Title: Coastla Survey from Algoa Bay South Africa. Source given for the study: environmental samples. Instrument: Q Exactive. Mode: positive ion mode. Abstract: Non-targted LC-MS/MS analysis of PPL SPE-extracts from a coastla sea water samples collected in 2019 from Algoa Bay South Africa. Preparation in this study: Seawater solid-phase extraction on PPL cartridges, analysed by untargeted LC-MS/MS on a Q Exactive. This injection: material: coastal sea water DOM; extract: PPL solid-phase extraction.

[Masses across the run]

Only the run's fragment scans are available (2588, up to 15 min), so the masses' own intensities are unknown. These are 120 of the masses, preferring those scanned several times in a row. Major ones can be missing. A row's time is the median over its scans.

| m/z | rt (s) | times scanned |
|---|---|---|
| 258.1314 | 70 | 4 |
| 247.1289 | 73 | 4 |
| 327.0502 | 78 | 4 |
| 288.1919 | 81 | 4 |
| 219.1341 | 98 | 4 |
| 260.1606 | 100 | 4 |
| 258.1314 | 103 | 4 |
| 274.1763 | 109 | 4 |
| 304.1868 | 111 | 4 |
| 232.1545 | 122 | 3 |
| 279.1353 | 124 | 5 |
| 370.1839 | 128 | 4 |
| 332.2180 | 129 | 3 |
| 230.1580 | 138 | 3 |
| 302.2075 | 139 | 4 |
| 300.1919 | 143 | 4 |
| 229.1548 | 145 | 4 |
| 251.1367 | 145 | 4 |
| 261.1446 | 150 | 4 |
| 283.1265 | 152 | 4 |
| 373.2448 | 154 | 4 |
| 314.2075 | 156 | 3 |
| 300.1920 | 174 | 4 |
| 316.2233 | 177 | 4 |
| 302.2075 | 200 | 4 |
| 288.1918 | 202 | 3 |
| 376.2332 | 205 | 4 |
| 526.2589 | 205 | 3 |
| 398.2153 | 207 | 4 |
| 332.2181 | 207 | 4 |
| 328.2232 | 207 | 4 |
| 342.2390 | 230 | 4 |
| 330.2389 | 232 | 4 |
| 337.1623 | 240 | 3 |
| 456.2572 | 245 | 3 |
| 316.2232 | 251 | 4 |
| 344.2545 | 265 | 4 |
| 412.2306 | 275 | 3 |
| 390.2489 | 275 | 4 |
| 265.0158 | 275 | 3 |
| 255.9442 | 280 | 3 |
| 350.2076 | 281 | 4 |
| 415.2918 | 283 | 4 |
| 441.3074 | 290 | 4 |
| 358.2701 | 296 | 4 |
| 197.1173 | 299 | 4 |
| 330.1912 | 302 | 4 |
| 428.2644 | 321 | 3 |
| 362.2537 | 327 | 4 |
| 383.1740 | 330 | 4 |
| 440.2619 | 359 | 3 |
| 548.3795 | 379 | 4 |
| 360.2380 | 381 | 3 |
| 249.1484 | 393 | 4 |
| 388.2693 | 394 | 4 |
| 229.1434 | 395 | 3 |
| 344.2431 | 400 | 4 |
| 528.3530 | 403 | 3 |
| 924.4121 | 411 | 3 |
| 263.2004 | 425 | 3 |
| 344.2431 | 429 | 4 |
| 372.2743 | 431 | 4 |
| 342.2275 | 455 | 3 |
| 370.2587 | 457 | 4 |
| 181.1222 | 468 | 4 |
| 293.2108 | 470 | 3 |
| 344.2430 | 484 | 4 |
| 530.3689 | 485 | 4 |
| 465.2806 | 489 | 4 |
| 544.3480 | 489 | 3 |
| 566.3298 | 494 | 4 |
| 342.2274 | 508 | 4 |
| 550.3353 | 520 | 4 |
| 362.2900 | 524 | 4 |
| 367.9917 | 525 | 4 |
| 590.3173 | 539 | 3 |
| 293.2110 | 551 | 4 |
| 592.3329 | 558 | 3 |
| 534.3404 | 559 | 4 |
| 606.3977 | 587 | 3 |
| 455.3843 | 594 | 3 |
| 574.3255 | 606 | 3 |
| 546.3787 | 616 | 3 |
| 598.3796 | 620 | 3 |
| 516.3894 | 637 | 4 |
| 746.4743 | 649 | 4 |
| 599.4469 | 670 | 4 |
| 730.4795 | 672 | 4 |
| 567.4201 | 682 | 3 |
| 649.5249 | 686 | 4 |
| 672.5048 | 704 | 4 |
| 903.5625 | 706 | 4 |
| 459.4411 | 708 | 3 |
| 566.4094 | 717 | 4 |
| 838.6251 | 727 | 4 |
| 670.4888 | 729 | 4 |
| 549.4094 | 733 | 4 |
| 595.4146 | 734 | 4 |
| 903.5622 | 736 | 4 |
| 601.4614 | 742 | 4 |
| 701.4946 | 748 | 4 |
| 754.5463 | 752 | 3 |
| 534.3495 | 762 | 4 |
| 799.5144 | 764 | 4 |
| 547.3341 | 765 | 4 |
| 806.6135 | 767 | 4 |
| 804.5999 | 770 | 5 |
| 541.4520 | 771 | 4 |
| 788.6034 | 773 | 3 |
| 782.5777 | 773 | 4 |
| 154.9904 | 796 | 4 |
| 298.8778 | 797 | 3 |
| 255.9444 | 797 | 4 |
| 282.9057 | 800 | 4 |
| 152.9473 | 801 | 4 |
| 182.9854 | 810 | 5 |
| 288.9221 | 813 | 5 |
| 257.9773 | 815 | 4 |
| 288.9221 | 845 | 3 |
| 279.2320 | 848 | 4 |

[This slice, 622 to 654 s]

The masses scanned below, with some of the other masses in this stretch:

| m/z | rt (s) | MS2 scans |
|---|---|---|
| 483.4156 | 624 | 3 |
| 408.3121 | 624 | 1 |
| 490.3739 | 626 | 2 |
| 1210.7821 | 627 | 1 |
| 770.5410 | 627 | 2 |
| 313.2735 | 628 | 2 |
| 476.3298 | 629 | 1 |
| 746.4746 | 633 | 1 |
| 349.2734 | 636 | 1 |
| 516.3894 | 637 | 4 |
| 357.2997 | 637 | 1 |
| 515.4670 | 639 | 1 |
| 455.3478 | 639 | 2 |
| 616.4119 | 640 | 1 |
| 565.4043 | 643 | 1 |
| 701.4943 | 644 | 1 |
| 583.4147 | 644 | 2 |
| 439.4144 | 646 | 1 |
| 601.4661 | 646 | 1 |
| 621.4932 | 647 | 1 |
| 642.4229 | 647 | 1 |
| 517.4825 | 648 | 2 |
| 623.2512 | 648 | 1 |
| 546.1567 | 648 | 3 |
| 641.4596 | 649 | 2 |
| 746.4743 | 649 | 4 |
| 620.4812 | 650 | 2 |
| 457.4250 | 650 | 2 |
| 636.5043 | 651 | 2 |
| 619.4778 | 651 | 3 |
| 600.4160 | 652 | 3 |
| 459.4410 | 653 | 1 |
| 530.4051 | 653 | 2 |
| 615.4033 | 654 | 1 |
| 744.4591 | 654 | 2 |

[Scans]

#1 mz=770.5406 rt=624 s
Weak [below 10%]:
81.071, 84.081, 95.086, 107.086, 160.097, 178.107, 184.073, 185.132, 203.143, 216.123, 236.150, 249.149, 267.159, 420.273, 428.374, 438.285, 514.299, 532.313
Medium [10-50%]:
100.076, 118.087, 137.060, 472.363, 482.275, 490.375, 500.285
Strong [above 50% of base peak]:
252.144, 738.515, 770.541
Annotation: Neutral losses: CH4O to 738.515. By mass alone: 118.087 C5H12NO2+, 100.076 C5H10NO+.

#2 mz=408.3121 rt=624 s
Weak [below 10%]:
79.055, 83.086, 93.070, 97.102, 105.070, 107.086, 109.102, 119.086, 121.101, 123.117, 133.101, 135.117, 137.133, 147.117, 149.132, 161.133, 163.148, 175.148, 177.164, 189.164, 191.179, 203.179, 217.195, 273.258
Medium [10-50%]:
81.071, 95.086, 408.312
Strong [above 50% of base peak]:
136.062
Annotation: Ion C25H38N5+, likely [M+H]+ of C25H37N5; structure open. Confidence 0.87.
Fragment ions: 408.312 = C25H38N5+ (precursor); 191.179 = C14H23+; 163.148 = C12H19+; 149.132 = C11H17+; 136.062 = C5H6N5+; 135.117 = C10H15+; 123.117 = C9H15+; 121.101 = C9H13+; 109.102 = C8H13+; 107.086 = C8H11+; 95.086 = C7H11+; 93.070 = C7H9+; 81.071 = C6H9+
Candidates for C25H37N5 [M+H]+, with the chance of each: 7% C=C1CCC2C(C)(C)CCCC2(C)C1CCC(C)=CCn1cnc2ncnc(N)c21 (in silico); 5% CC(C)=CCCC(C)=CCCC(C)=CCCC(C)=CCn1cnc2ncnc(N)c21; 4% CC(=CCn1cnc2ncnc(N)c21)CCC1(C)C(C)CCC2(C)C(C)=CCCC21 (in silico); 3% CC(=CCn1cnc2ncnc(N)c21)CCC1(C)C2=CCCC(C)(C)C2CCC1C (in silico); 81% not listed

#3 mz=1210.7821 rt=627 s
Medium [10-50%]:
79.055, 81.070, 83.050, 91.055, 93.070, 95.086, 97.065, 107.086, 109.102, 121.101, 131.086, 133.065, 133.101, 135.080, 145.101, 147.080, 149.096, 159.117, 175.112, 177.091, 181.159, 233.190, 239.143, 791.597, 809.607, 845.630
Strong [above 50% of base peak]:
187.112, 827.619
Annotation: By mass alone: 159.117 C12H15+, 149.096 C10H13O+, 145.101 C11H13+, 135.080 C9H11O+, 133.101 C10H13+, 131.086 C10H11+, 121.101 C9H13+, 109.102 C8H13+, 107.086 C8H11+, 97.065 C6H9O+, 95.086 C7H11+, 93.070 C7H9+, 91.055 C7H7+, 83.050 C5H7O+, 81.070 C6H9+, 79.055 C6H7+.

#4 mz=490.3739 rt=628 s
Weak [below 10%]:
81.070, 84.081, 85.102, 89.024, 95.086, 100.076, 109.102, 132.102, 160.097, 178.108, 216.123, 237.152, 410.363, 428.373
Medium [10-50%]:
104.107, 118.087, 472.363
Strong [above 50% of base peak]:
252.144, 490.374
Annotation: Tentative composition C26H52NO7+. Confidence 0.90.
Fragment ions: 490.374 = C26H52NO7+ (precursor); 472.363 = C26H50NO6+; 428.373 = C25H50NO4+; 252.144 = C10H22NO6+; 132.102 = C6H14NO2+; 118.087 = C5H12NO2+; 104.107 = C5H14NO+; 100.076 = C5H10NO+

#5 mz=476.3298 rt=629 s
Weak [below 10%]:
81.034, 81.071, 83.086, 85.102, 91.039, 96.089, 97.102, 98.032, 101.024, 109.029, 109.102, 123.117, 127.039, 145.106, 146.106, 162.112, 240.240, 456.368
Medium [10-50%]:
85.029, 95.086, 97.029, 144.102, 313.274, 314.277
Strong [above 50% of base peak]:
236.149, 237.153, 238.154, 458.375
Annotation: Neutral losses: C6H10O5 to 314.277. By mass alone: 144.102 C7H14NO2+, 127.039 C6H7O3+, 109.102 C8H13+, 97.029 C5H5O2+, 95.086 C7H11+, 91.039 C3H7O3+, 85.102 C6H13+, 85.029 C4H5O2+, 83.086 C6H11+, 81.071 C6H9+.

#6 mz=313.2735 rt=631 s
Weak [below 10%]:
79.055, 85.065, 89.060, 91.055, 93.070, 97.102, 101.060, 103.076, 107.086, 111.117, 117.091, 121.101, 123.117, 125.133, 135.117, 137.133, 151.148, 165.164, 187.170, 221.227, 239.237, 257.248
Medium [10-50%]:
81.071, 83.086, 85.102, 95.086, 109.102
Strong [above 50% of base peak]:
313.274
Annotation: Composition C19H37O3+; not identified further. Confidence 1.00.
Fragment ions: 313.274 = C19H37O3+ (precursor); 257.248 = C16H33O2+; 239.237 = C16H31O+; 151.148 = C11H19+; 137.133 = C10H17+; 123.117 = C9H15+; 117.091 = C6H13O2+; 111.117 = C8H15+; 109.102 = C8H13+; 103.076 = C5H11O2+; 97.102 = C7H13+; 95.086 = C7H11+; 93.070 = C7H9+; 85.102 = C6H13+; 83.086 = C6H11+; 81.071 = C6H9+; 79.055 = C6H7+

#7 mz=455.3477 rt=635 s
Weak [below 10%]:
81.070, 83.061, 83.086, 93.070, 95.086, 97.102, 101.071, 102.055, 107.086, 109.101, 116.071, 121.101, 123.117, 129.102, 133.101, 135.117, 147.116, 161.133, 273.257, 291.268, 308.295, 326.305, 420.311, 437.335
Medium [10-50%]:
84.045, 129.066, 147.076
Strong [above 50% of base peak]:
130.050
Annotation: Ion C25H47N2O5+, likely [M+H]+ of C25H46N2O5; structure open. Confidence 0.92. Class: Carboxylic acids and derivatives.
Fragment ions: 291.268 = C20H35O+; 147.076 = C5H11N2O3+; 130.050 = C5H8NO3+; 129.066 = C5H9N2O2+; 101.071 = C4H9N2O+; 95.086 = C7H11+; 84.045 = C4H6NO+; 83.061 = C4H7N2+; 81.070 = C6H9+

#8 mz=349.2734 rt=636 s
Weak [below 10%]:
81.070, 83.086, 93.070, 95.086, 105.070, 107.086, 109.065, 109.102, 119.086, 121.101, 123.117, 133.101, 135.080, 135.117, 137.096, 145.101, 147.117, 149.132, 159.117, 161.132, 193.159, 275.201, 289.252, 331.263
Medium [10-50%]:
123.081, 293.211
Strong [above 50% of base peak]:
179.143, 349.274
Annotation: Composition C22H37O3+; not identified further. Confidence 1.00.
Fragment ions: 349.274 = C22H37O3+ (precursor); 331.263 = C22H35O2+; 293.211 = C18H29O3+; 179.143 = C12H19O+; 123.081 = C8H11O+; 121.101 = C9H13+; 119.086 = C9H11+; 109.102 = C8H13+; 109.065 = C7H9O+; 107.086 = C8H11+; 95.086 = C7H11+; 93.070 = C7H9+; 81.070 = C6H9+

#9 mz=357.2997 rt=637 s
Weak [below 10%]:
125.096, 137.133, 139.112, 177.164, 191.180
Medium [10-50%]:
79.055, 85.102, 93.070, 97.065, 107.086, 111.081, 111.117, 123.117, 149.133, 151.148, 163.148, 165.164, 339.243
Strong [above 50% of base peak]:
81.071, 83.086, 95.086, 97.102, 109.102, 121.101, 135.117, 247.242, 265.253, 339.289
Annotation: C21H40O4, seen as [M+H]+: MG 18:1.
Fragment ions: 339.289 = C21H39O3+; 265.253 = C18H33O+; 247.242 = C18H31+; 191.180 = C14H23+; 177.164 = C13H21+; 165.164 = C12H21+; 163.148 = C12H19+; 151.148 = C11H19+; 149.133 = C11H17+; 139.112 = C9H15O+; 137.133 = C10H17+; 135.117 = C10H15+; 125.096 = C8H13O+; 123.117 = C9H15+; 121.101 = C9H13+; 111.117 = C8H15+; 111.081 = C7H11O+; 109.102 = C8H13+; 107.086 = C8H11+; 97.102 = C7H13+; 97.065 = C6H9O+; 95.086 = C7H11+; 93.070 = C7H9+; 85.102 = C6H13+; 83.086 = C6H11+; 81.071 = C6H9+

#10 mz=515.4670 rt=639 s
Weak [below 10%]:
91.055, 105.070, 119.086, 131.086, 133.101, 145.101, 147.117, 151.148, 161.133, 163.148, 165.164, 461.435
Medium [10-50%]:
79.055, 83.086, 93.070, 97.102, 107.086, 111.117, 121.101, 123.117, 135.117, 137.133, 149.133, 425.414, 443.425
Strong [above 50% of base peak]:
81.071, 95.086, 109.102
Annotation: Ion C31H63O5+, likely [M+H]+ of C31H62O5; structure open. Confidence 0.98.
Fragment ions: 461.435 = C31H57O2+; 443.425 = C31H55O+; 425.414 = C31H53+; 165.164 = C12H21+; 163.148 = C12H19+; 161.133 = C12H17+; 151.148 = C11H19+; 149.133 = C11H17+; 147.117 = C11H15+; 145.101 = C11H13+; 137.133 = C10H17+; 135.117 = C10H15+; 133.101 = C10H13+; 131.086 = C10H11+; 123.117 = C9H15+; 121.101 = C9H13+; 119.086 = C9H11+; 111.117 = C8H15+; 109.102 = C8H13+; 107.086 = C8H11+; 105.070 = C8H9+; 97.102 = C7H13+; 95.086 = C7H11+; 93.070 = C7H9+; 91.055 = C7H7+; 83.086 = C6H11+; 81.071 = C6H9+; 79.055 = C6H7+
Candidates for C31H62O5 [M+H]+, with the chance of each: 15% 2-[2,2,3,3-tetrakis(2-hydroxyethyl)cyclohenicosyl]ethanol, OCCC1CCCCCCCCCCCCCCCCCCC(CCO)(CCO)C1(CCO)CCO; 6% [2,2,3,3-tetrakis(hydroxymethyl)cyclohexacosyl]methanol, OCC1CCCCCCCCCCCCCCCCCCCCCCCC(CO)(CO)C1(CO)CO; 79% not listed

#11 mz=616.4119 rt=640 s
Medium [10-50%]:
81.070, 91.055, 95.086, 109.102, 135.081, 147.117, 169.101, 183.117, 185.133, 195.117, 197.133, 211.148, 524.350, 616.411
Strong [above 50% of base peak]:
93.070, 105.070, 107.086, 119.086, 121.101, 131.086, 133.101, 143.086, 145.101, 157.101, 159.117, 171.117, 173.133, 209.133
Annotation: By mass alone: 173.133 C13H17+, 171.117 C13H15+, 169.101 C13H13+, 159.117 C12H15+, 157.101 C12H13+, 147.117 C11H15+, 145.101 C11H13+, 143.086 C11H11+, 135.081 C9H11O+, 133.101 C10H13+, 131.086 C10H11+, 121.101 C9H13+, 119.086 C9H11+, 109.102 C8H13+, 107.086 C8H11+, 105.070 C8H9+, 95.086 C7H11+, 93.070 C7H9+, 91.055 C7H7+, 81.070 C6H9+. Ranked ion formulas (unconfirmed): C36H59NO5P+, score 0.24.

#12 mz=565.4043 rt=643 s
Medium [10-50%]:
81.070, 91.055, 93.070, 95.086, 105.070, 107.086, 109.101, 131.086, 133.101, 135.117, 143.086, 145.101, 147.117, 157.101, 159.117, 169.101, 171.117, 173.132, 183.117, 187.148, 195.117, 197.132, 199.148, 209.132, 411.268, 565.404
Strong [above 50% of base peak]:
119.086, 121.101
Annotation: Composition C40H53O2+; not identified further. Confidence 1.00.
Fragment ions: 565.404 = C40H53O2+ (precursor); 411.268 = C30H35O+; 209.132 = C16H17+; 199.148 = C15H19+; 197.132 = C15H17+; 195.117 = C15H15+; 187.148 = C14H19+; 183.117 = C14H15+; 173.132 = C13H17+; 171.117 = C13H15+; 169.101 = C13H13+; 159.117 = C12H15+; 157.101 = C12H13+; 147.117 = C11H15+; 145.101 = C11H13+; 143.086 = C11H11+; 135.117 = C10H15+; 133.101 = C10H13+; 131.086 = C10H11+; 121.101 = C9H13+; 119.086 = C9H11+; 109.101 = C8H13+; 107.086 = C8H11+; 105.070 = C8H9+; 95.086 = C7H11+; 93.070 = C7H9+; 91.055 = C7H7+; 81.070 = C6H9+
Candidates for C40H52O2 [M+H]+, with the chance of each: 12% CC(C#CC1=C(C)CC(O)CC1(C)C)=CC=CC(C)=CC=CC=C(C)C=CC=C(C)C#CC1C(C)=CC(O)CC1(C)C; 88% not listed

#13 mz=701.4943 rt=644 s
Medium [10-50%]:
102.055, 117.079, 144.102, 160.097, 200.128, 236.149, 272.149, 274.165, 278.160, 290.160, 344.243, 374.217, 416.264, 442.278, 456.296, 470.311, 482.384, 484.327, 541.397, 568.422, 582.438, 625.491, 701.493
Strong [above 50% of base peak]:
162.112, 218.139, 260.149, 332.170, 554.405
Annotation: By mass alone: 162.112 C7H16NO3+, 144.102 C7H14NO2+, 102.055 C4H8NO2+. Ranked ion formulas (unconfirmed): C37H69N2O10+, score 0.19.

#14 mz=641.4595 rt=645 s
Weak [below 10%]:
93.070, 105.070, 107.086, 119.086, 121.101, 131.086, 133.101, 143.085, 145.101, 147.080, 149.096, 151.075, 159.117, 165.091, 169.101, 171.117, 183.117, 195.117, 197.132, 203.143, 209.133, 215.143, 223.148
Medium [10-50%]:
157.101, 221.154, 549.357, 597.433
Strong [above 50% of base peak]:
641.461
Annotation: Ion C34H66NaO9+, likely [M+Na]+ of C34H66O9; structure open. Another ion of the same compound would help confirm this. Confidence 0.88.
Fragment ions: 641.461 = C34H66NaO9+ (precursor); 597.433 = C32H62NaO8+; 223.148 = C17H19+; 221.154 = C14H21O2+; 215.143 = C15H19O+; 209.133 = C16H17+; 203.143 = C14H19O+; 197.132 = C15H17+; 195.117 = C15H15+; 183.117 = C14H15+; 171.117 = C13H15+; 169.101 = C13H13+; 165.091 = C10H13O2+; 159.117 = C12H15+; 157.101 = C12H13+; 151.075 = C9H11O2+; 149.096 = C10H13O+; 147.080 = C10H11O+; 145.101 = C11H13+; 143.085 = C11H11+; 133.101 = C10H13+; 131.086 = C10H11+; 121.101 = C9H13+; 119.086 = C9H11+; 107.086 = C8H11+; 105.070 = C8H9+; 93.070 = C7H9+

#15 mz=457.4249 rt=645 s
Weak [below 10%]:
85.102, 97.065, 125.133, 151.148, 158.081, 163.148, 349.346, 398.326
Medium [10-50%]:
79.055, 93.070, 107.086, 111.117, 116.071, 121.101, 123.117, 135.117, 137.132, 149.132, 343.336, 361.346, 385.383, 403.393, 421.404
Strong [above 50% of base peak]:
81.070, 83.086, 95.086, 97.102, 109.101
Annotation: Ion C28H57O4+, likely [M+H]+ of C28H56O4; structure open. Confidence 0.91.
Fragment ions: 421.404 = C28H53O2+; 403.393 = C28H51O+; 385.383 = C28H49+; 361.346 = C25H45O+; 343.336 = C25H43+; 163.148 = C12H19+; 151.148 = C11H19+; 149.132 = C11H17+; 137.132 = C10H17+; 135.117 = C10H15+; 125.133 = C9H17+; 123.117 = C9H15+; 121.101 = C9H13+; 111.117 = C8H15+; 109.101 = C8H13+; 107.086 = C8H11+; 97.102 = C7H13+; 97.065 = C6H9O+; 95.086 = C7H11+; 93.070 = C7H9+; 85.102 = C6H13+; 83.086 = C6H11+; 81.070 = C6H9+; 79.055 = C6H7+
Candidates for C28H56O4 [M+H]+, with the chance of each: 10% 2-[1,2,2-tris(2-hydroxyethyl)cycloicosyl]ethanol, OCCC1(CCO)CCCCCCCCCCCCCCCCCCC1(CCO)CCO; 4% [1,2,2-tris(hydroxymethyl)cyclotetracosyl]methanol, OCC1(CO)CCCCCCCCCCCCCCCCCCCCCCC1(CO)CO; 86% not listed

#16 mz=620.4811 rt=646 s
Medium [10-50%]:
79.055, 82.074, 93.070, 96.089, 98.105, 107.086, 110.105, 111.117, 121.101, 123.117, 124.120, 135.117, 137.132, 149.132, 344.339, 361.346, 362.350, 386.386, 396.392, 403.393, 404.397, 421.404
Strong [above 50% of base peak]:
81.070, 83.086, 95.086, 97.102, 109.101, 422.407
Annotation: Ion C34H67O9+, likely [M+H]+ of C34H66O9; structure open. What was isolated is the M+1 isotope of that ion. Confidence 0.87.

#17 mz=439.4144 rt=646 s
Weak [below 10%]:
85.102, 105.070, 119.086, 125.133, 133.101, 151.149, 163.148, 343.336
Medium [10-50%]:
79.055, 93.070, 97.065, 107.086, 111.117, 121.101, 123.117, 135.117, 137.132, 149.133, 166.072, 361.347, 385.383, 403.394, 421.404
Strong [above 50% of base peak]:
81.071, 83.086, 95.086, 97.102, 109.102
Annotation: Comes out with scan 15, and the two masses fit one molecule, C28H56O4, as [M+H]+ there and [M+H-H2O]+ here. The ion is then C28H55O3+.
Fragment ions: 421.404 = C28H53O2+; 403.394 = C28H51O+; 385.383 = C28H49+; 361.347 = C25H45O+; 343.336 = C25H43+; 163.148 = C12H19+; 151.149 = C11H19+; 149.133 = C11H17+; 137.132 = C10H17+; 135.117 = C10H15+; 133.101 = C10H13+; 125.133 = C9H17+; 123.117 = C9H15+; 121.101 = C9H13+; 119.086 = C9H11+; 111.117 = C8H15+; 109.102 = C8H13+; 107.086 = C8H11+; 105.070 = C8H9+; 97.102 = C7H13+; 97.065 = C6H9O+; 95.086 = C7H11+; 93.070 = C7H9+; 85.102 = C6H13+; 83.086 = C6H11+; 81.071 = C6H9+; 79.055 = C6H7+

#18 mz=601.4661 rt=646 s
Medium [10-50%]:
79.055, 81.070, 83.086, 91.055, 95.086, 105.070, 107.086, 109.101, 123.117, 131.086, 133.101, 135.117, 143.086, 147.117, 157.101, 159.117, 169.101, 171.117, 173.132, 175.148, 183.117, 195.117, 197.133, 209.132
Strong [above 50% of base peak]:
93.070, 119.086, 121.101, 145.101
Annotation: Comes out with scan 14, and the two masses fit one molecule, C34H66O9, as [M+Na]+ there and [M+H-H2O]+ here. So this ion is probably C34H65O8+.
Fragment ions: 209.132 = C16H17+; 197.133 = C15H17+; 195.117 = C15H15+; 183.117 = C14H15+; 175.148 = C13H19+; 173.132 = C13H17+; 171.117 = C13H15+; 169.101 = C13H13+; 159.117 = C12H15+; 157.101 = C12H13+; 147.117 = C11H15+; 145.101 = C11H13+; 143.086 = C11H11+; 135.117 = C10H15+; 133.101 = C10H13+; 131.086 = C10H11+; 123.117 = C9H15+; 121.101 = C9H13+; 119.086 = C9H11+; 109.101 = C8H13+; 107.086 = C8H11+; 105.070 = C8H9+; 95.086 = C7H11+; 93.070 = C7H9+; 91.055 = C7H7+; 83.086 = C6H11+; 81.070 = C6H9+; 79.055 = C6H7+

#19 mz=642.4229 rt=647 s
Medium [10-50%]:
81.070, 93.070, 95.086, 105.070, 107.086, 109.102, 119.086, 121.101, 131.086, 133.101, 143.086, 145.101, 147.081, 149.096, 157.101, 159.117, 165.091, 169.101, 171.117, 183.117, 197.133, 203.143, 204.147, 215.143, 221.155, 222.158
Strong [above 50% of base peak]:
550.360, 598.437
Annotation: Ion C42H57O5+, likely [M+H]+ of C42H56O5; structure open. What was isolated is the M+1 isotope of that ion. Confidence 0.72.

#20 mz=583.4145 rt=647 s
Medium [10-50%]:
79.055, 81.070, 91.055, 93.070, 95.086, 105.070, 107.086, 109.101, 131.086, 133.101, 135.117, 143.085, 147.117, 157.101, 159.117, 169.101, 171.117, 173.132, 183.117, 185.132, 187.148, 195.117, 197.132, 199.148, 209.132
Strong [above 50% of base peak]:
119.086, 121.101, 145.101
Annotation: Composition C40H55O3+; not identified further. Confidence 0.95.
Fragment ions: 209.132 = C16H17+; 199.148 = C15H19+; 197.132 = C15H17+; 195.117 = C15H15+; 187.148 = C14H19+; 185.132 = C14H17+; 183.117 = C14H15+; 173.132 = C13H17+; 171.117 = C13H15+; 169.101 = C13H13+; 159.117 = C12H15+; 157.101 = C12H13+; 147.117 = C11H15+; 145.101 = C11H13+; 143.085 = C11H11+; 135.117 = C10H15+; 133.101 = C10H13+; 131.086 = C10H11+; 121.101 = C9H13+; 119.086 = C9H11+; 109.101 = C8H13+; 107.086 = C8H11+; 105.070 = C8H9+; 95.086 = C7H11+; 93.070 = C7H9+; 91.055 = C7H7+; 81.070 = C6H9+; 79.055 = C6H7+

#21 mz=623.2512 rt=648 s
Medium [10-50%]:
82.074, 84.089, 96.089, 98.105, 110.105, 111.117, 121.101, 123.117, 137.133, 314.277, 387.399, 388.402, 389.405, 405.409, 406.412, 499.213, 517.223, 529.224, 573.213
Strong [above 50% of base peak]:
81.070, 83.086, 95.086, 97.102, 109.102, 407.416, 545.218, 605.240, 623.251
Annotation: By mass alone: 137.133 C10H17+, 123.117 C9H15+, 121.101 C9H13+, 111.117 C8H15+, 109.102 C8H13+, 97.102 C7H13+, 95.086 C7H11+, 83.086 C6H11+, 81.070 C6H9+.

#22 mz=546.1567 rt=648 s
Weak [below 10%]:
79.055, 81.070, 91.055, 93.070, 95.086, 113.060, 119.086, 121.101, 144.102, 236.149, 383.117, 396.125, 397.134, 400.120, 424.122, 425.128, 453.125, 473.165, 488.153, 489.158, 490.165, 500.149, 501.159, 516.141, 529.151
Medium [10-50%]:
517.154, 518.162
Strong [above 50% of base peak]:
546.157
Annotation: Neutral losses: CO to 518.162. By mass alone: 93.070 C7H9+, 81.070 C6H9+, 79.055 C6H7+. Ranked ion formulas (unconfirmed): C28H29NNaO7S+, score 0.13.

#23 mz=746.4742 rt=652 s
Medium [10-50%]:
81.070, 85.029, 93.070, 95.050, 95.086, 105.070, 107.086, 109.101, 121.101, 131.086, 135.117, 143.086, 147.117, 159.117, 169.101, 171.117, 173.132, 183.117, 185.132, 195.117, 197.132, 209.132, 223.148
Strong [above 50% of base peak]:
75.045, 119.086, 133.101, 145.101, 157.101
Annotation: By mass alone: 173.132 C13H17+, 171.117 C13H15+, 169.101 C13H13+, 159.117 C12H15+, 157.101 C12H13+, 147.117 C11H15+, 145.101 C11H13+, 143.086 C11H11+, 135.117 C10H15+, 133.101 C10H13+, 131.086 C10H11+, 121.101 C9H13+, 119.086 C9H11+, 109.101 C8H13+, 107.086 C8H11+, 105.070 C8H9+, 95.086 C7H11+, 95.050 C6H7O+, 93.070 C7H9+, 85.029 C4H5O2+, 81.070 C6H9+, 75.045 C3H7O2+. Ranked ion formulas (unconfirmed): C42H69NO8P+, score 0.21.

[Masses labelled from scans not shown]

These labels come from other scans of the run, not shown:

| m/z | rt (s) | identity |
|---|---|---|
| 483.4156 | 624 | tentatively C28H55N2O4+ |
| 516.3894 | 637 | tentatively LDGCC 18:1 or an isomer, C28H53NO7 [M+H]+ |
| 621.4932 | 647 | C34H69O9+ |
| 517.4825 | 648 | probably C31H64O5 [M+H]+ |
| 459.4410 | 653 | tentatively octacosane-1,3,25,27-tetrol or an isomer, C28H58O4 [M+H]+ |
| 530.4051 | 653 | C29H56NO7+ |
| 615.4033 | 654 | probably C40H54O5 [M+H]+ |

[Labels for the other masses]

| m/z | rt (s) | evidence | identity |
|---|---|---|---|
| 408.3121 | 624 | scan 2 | probably C25H37N5 [M+H]+ |
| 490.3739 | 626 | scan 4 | tentatively C26H52NO7+ |
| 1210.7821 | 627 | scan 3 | unassigned |
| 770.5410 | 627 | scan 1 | unassigned |
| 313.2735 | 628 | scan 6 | C19H37O3+ |
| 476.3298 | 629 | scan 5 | unassigned |
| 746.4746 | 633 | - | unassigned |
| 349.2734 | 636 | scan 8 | C22H37O3+ |
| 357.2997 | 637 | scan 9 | putatively MG 18:1, C21H40O4 [M+H]+ |
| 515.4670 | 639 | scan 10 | probably C31H62O5 [M+H]+ |
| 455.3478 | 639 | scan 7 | probably C25H46N2O5 [M+H]+ |
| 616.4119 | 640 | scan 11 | unassigned |
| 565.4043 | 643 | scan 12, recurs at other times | C40H53O2+ (perhaps background, or a peak's tail) |
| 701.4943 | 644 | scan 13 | unassigned |
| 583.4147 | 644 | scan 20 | C40H55O3+ |
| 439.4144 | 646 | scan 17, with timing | probably [M+H-H2O]+ of the molecule that gives 457.4250 (C28H56O4) |
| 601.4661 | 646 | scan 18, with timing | probably [M+H-H2O]+ of the molecule that gives 641.4596 (C34H66O9) |
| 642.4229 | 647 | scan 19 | perhaps an isotope peak of C42H57O5+ |
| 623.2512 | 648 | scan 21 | unassigned |
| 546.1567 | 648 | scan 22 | unassigned |
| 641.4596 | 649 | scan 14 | probably C34H66O9 [M+Na]+ |
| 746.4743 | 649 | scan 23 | unassigned |
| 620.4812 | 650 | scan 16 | perhaps an isotope peak of C34H67O9+ |
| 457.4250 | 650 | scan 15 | probably C28H56O4 [M+H]+ |
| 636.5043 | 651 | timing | probably [M+NH4]+ of the molecule that gives 641.4596 (C34H66O9) |
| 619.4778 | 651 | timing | probably [M+H]+ of the molecule that gives 641.4596 (C34H66O9) |
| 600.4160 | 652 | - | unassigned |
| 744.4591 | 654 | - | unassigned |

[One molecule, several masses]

- At 649 s, 4 masses probably come from one molecule, C34H66O9: 641.4596 [M+Na]+, 619.4778 [M+H]+, 636.5043 [M+NH4]+ and 601.4661 [M+H-H2O]+.
- At 650 s, 2 masses probably come from one molecule, C28H56O4: 457.4250 [M+H]+ and 439.4144 [M+H-H2O]+.